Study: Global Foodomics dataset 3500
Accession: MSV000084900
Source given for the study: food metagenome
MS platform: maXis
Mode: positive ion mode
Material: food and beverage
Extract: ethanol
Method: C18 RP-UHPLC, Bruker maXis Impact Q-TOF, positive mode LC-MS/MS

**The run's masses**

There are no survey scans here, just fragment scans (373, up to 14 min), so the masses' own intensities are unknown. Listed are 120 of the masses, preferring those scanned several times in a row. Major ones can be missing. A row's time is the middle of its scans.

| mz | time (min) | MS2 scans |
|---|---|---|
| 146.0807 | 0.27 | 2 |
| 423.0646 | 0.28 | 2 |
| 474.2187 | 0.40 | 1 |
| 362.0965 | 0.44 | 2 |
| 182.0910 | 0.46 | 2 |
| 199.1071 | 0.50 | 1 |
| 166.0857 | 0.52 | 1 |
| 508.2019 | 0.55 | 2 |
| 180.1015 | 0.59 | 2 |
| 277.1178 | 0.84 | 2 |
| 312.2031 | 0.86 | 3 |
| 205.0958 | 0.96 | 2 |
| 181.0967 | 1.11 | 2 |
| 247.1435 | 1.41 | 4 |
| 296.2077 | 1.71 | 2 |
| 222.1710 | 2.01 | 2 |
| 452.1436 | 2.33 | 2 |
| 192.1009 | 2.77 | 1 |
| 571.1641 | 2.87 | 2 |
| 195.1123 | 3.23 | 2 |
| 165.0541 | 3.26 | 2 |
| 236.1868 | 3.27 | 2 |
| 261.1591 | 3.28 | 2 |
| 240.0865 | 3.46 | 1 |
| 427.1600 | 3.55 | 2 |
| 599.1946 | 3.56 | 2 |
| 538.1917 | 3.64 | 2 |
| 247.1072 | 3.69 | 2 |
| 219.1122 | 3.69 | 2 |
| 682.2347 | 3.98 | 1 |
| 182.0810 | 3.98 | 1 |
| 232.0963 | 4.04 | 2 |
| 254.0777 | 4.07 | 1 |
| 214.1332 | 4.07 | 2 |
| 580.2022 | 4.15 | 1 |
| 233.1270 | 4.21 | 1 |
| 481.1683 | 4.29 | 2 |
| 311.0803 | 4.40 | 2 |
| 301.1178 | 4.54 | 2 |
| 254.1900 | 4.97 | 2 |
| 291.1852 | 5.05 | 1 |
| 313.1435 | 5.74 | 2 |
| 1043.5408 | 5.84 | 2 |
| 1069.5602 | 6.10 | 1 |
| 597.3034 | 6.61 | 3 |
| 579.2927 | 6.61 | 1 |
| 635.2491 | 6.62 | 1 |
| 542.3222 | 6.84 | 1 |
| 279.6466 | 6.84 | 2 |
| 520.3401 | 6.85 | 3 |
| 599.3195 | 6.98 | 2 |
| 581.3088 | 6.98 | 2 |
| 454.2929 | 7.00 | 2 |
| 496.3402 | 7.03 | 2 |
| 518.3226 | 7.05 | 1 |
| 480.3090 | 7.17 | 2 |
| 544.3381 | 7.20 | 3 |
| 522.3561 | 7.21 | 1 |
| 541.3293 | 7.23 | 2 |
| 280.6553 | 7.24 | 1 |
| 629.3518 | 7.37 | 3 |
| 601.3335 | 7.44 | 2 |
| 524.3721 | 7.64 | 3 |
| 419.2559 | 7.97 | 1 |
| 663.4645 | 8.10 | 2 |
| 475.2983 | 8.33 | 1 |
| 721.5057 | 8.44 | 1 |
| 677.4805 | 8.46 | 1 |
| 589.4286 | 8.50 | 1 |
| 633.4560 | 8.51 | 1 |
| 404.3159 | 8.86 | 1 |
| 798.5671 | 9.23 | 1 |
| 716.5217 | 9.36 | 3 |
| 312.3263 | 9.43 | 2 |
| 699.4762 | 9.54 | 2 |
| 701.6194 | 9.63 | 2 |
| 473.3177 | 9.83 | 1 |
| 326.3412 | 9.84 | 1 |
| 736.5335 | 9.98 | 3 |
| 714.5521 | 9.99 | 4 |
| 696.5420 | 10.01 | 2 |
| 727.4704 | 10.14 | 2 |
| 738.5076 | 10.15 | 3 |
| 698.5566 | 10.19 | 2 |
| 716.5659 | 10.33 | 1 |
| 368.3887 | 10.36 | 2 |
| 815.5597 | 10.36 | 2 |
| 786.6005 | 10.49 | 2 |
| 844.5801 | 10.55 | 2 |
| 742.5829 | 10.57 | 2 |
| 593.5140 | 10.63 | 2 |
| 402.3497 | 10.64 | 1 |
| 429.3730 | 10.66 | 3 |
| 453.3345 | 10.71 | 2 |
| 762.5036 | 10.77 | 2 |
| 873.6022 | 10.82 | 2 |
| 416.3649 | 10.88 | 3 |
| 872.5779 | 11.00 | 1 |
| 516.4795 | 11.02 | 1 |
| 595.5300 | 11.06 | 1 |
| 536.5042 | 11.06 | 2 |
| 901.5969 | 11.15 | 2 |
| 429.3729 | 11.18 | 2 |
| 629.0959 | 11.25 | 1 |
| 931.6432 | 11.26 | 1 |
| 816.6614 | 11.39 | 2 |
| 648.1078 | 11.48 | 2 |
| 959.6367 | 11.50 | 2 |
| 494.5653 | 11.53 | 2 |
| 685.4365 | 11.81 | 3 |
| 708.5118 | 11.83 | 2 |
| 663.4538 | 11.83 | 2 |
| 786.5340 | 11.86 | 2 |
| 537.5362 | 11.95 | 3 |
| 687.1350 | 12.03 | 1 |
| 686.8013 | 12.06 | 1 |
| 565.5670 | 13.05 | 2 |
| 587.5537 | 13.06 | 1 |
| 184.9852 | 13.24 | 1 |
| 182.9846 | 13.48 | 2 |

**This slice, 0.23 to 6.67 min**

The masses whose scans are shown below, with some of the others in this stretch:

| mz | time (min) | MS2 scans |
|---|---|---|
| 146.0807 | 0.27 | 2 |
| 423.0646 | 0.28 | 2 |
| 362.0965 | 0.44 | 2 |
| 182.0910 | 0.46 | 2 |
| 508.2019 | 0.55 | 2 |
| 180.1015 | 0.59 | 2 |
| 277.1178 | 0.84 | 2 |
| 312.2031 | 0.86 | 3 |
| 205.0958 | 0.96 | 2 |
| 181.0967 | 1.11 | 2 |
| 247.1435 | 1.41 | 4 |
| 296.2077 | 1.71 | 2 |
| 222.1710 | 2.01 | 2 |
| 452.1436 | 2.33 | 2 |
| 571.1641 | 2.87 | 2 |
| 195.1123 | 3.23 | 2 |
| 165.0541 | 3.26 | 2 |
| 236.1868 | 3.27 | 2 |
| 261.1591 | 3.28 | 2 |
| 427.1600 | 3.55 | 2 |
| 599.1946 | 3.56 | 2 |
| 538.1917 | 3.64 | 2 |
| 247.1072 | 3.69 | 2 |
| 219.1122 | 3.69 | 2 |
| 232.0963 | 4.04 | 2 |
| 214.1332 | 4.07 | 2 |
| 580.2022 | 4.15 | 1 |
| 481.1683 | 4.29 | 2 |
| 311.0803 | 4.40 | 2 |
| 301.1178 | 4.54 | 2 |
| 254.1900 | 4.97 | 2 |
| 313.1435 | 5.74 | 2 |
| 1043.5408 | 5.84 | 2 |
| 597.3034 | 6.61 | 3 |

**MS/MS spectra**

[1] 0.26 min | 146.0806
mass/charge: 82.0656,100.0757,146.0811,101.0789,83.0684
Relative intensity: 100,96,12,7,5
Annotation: [M+H]+ of C6H11NO3; best candidate, uncertain: CN1CC(O)CC1C(=O)O. Estimated probability 0.62. Class: Carboxylic acids and derivatives.
Assigned peaks: 146.0811 C6H12NO3+ (precursor); 100.0757 C5H10NO+; 82.0656 C5H8N+
Chance of each structure for C6H11NO3 [M+H]+: CN1CC(O)CC1C(=O)O 0.62; O=C(O)C1CCC(O)CN1 0.07; (4-hydroxy-1-methylpyrrolidin-2-yl) formate, CN1CC(O)CC1OC=O 0.04; something else 0.27

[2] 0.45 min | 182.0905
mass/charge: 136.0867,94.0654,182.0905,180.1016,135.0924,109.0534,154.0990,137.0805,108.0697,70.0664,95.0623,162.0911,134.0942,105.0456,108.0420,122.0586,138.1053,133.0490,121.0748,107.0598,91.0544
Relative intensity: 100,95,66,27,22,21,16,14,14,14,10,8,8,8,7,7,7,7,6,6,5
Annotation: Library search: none. No formula scored well. By mass alone: 107.0598 C6H7N2+.

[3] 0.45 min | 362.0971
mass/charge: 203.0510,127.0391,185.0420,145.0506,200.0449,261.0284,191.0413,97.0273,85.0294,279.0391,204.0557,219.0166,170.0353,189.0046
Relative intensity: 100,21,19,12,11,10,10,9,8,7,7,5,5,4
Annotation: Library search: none. No formula scored well. Mass differences fit C6H10O5 to 200.0449. By mass alone: 127.0391 C6H7O3+.

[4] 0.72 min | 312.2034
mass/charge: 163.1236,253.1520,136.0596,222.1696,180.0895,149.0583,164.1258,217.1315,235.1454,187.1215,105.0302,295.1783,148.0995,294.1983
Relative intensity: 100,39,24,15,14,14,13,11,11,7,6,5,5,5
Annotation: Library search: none. No formula scored well.

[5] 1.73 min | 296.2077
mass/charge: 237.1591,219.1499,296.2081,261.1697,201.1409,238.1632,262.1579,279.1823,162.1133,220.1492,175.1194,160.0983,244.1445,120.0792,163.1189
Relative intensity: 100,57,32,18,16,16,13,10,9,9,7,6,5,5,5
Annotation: Best ion formula, uncertain: C14H26N5O2+. Estimated probability 0.51.
Assigned peaks: 296.2081 C14H26N5O2+ (precursor); 279.1823 C14H23N4O2+; 261.1697 C14H21N4O+; 237.1591 C13H21N2O2+; 219.1499 C13H19N2O+; 175.1194 C6H15N4O2+; 163.1189 C5H15N4O2+

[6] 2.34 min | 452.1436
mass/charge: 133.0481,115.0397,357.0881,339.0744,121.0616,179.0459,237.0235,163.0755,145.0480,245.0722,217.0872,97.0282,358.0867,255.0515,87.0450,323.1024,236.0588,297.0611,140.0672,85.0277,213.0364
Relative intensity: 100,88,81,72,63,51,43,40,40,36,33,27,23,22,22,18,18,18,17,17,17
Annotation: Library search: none. No formula scored well. Mass differences fit C5H7NO3 to 323.1024. By mass alone: 115.0397 C5H7O3+, 85.0277 C4H5O2+.

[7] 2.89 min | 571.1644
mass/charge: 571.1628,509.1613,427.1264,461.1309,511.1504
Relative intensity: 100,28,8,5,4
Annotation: Likely formula C23H32O15 ([M+Na]+, ion C23H32NaO15+). A better scan would help confirm this. Estimated probability 0.91.
Assigned peaks: 571.1628 C23H32NaO15+ (precursor); 509.1613 C22H30NaO12+; 461.1309 C19H25O13+
Chance of each structure for C23H32O15 [M+Na]+: CC(O)(CC(=O)O)CC(=O)OCC1OC(Oc2ccc(O)cc2)C(OC2OCC(O)(CO)C2O)C(O)C1O (in silico) 0.17; something else 0.83

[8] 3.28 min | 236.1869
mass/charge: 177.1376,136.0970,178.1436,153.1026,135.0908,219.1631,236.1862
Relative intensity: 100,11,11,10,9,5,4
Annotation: Best ion formula, uncertain: C12H22N5+. The call may need more than this one scan. Estimated probability 0.73.
Assigned peaks: 236.1862 C12H22N5+ (precursor); 177.1376 C11H17N2+; 135.0908 C8H11N2+

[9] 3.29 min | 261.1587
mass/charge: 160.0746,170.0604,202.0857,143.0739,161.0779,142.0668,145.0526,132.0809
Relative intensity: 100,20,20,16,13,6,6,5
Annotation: [M]+ of C15H21N2O2; best candidate, uncertain: COC(=O)C(Cc1c[nH]c2ccccc12)[N+](C)(C)C. Estimated probability 0.54.
Assigned peaks: 202.0857 C12H12NO2+; 160.0746 C10H10NO+; 132.0809 C9H10N+
Chance of each structure for C15H21N2O2 [M]+: COC(=O)C(Cc1c[nH]c2ccccc12)[N+](C)(C)C 0.54; something else 0.46

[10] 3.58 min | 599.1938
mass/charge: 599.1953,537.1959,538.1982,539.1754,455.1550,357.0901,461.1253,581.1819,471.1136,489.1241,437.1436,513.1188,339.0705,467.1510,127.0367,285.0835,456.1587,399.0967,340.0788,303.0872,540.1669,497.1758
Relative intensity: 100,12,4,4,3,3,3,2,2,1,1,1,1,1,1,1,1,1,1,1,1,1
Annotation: Likely formula C25H36O15 ([M+Na]+, ion C25H36NaO15+). Estimated probability 0.78.
Assigned peaks: 599.1953 C25H36NaO15+ (precursor); 581.1819 C25H34NaO14+; 537.1959 C24H34NaO12+; 513.1188 C20H26NaO14+; 489.1241 C20H25O14+; 471.1136 C20H23O13+; 467.1510 C20H28NaO11+; 455.1550 C21H27O11+; 339.0705 C15H15O9+; 303.0872 C16H15O6+; 127.0367 C4H8NaO3+
Chance of each structure for C25H36O15 [M+Na]+: CC(O)(CC(=O)O)CC(=O)OCC1OC(OCCc2ccc(O)cc2)C(OC2OCC(O)(CO)C2O)C(O)C1O 0.21; something else 0.79

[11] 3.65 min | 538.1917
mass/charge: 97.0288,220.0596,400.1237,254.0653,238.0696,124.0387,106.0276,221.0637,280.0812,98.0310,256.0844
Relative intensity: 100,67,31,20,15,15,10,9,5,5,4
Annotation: Tentatively O=C(OCC1(O)COC(OC2C(Oc3ccc(CCO)cc3)OC(CO)C(O)C2O)C1O)c1cccnc1 or a related isomer (C25H31NO12, [M+H]+). Estimated probability 0.56.
Assigned peaks: 400.1237 C17H22NO10+; 280.0812 C13H14NO6+; 254.0653 C11H12NO6+; 238.0696 C11H12NO5+; 220.0596 C11H10NO4+; 124.0387 C6H6NO2+; 106.0276 C6H4NO+; 97.0288 C5H5O2+

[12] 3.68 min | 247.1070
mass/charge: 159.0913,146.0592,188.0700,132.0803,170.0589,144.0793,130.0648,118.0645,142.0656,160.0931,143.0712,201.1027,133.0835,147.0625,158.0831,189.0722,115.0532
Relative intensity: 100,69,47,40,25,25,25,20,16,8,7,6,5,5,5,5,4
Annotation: C13H14N2O3, seen as [M+H]+. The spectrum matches N-Acetyltryptophan, CC(=O)NC(Cc1c[nH]c2ccccc12)C(=O)O (MSI level 2).
Assigned peaks: 201.1027 C12H13N2O+; 188.0700 C11H10NO2+; 170.0589 C11H8NO+; 159.0913 C10H11N2+ tryptophan immonium; 146.0592 C9H8NO+; 142.0656 C10H8N+; 132.0803 C9H10N+; 130.0648 C9H8N+ indolylmethyl (quinolinium); 118.0645 C8H8N+; 115.0532 C9H7+

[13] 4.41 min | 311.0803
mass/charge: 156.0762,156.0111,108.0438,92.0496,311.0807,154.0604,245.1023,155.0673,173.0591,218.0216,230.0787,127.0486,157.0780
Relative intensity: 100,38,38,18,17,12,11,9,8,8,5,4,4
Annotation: [M+H]+ of C12H14N4O4S, probably Sulfadimethoxine, COc1cc(NS(=O)(=O)c2ccc(N)cc2)nc(OC)n1. Estimated probability 0.79. Class: Benzene and substituted derivatives.
Assigned peaks: 311.0807 C12H15N4O4S+ (precursor); 245.1023 C12H13N4O2+; 218.0216 C6H8N3O4S+; 156.0762 C6H10N3O2+; 156.0111 C6H6NO2S+; 154.0604 C6H8N3O2+; 108.0438 C6H6NO+; 92.0496 C6H6N+
Chance of each structure for C12H14N4O4S [M+H]+: Sulfadimethoxine, COc1cc(NS(=O)(=O)c2ccc(N)cc2)nc(OC)n1 0.79; sulphamoprine, COc1cc(OC)nc(NS(=O)(=O)c2ccc(N)cc2)n1 0.09; Sulfadoxine, COc1ncnc(NS(=O)(=O)c2ccc(N)cc2)c1OC 0.05; something else 0.07

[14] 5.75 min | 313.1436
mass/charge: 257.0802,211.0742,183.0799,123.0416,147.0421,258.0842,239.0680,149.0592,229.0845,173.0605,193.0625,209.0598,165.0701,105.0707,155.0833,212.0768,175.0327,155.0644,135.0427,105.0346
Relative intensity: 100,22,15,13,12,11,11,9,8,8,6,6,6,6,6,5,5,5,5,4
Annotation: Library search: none. No formula scored well. Mass differences fit C4H8 to 257.0802. By mass alone: 105.0707 C8H9+.

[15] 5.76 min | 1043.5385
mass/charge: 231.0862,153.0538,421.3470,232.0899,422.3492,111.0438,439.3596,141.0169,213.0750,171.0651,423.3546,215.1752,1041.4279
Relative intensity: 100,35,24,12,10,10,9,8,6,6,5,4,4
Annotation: Best ion formula, uncertain: C52H83O21+. A better scan would help confirm this. Estimated probability 0.73.
Assigned peaks: 421.3470 C30H45O+; 231.0862 C10H15O6+; 213.0750 C10H13O5+; 171.0651 C8H11O4+; 153.0538 C8H9O3+; 111.0438 C6H7O2+

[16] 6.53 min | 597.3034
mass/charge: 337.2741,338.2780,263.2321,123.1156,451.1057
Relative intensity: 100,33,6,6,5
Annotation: A weak lead: LPI 18:2, C27H49O12P, [M+H]+. A better scan would help confirm this. Estimated probability 0.59.
Assigned peaks: 337.2741 C21H37O3+; 123.1156 C9H15+

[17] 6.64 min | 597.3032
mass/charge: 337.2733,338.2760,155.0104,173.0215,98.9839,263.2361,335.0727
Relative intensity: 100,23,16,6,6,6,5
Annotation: A weak lead: LPI 18:2, C27H49O12P, [M+H]+. Estimated probability 0.67.
Assigned peaks: 337.2733 C21H37O3+; 335.0727 C9H20O11P+; 263.2361 C18H31O+; 173.0215 C3H10O6P+; 155.0104 C3H8O5P+; 98.9839 H4O4P+

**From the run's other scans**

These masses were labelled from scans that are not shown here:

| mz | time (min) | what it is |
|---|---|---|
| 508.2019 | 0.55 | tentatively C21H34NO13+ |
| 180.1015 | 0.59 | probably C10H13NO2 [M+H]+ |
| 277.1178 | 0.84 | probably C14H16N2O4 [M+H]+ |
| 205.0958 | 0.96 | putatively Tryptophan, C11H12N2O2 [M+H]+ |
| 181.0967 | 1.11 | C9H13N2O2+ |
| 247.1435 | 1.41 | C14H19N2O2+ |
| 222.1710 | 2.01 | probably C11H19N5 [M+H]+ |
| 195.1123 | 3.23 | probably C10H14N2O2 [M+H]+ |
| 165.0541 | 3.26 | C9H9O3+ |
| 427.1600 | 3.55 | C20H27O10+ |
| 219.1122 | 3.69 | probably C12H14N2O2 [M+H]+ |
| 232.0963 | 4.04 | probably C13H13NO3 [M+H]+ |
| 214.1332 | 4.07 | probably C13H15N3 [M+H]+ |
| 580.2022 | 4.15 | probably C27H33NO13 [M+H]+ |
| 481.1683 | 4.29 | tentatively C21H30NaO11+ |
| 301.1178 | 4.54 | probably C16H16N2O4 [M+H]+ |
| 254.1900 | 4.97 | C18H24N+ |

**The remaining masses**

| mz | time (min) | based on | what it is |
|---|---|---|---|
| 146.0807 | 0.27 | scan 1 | tentatively CN1CC(O)CC1C(=O)O, C6H11NO3 [M+H]+ |
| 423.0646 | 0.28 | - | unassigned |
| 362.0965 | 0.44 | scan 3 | unassigned |
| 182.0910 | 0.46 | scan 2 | unassigned |
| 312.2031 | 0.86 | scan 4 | unassigned |
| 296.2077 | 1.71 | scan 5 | tentatively C14H26N5O2+ |
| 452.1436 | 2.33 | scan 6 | unassigned |
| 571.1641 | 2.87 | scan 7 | probably C23H32O15 [M+Na]+ |
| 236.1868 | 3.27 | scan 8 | tentatively C12H22N5+ |
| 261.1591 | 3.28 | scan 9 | tentatively COC(=O)C(Cc1c[nH]c2ccccc12)[N+](C)(C)C, C15H21N2O2 [M]+ |
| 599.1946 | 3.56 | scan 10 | probably C25H36O15 [M+Na]+ |
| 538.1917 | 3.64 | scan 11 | tentatively O=C(OCC1(O)COC(OC2C(Oc3ccc(CCO)cc3)OC(CO)C(O)C2O)C1O)c1cccnc1 or an isomer, C25H31NO12 [M+H]+ |
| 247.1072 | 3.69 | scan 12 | putatively N-Acetyltryptophan, C13H14N2O3 [M+H]+ |
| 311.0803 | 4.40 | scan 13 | likely Sulfadimethoxine, C12H14N4O4S [M+H]+, often an added standard |
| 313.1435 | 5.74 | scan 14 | unassigned |
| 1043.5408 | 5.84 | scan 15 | tentatively C52H83O21+ |
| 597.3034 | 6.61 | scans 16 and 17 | tentatively LPI 18:2, C27H49O12P [M+H]+ |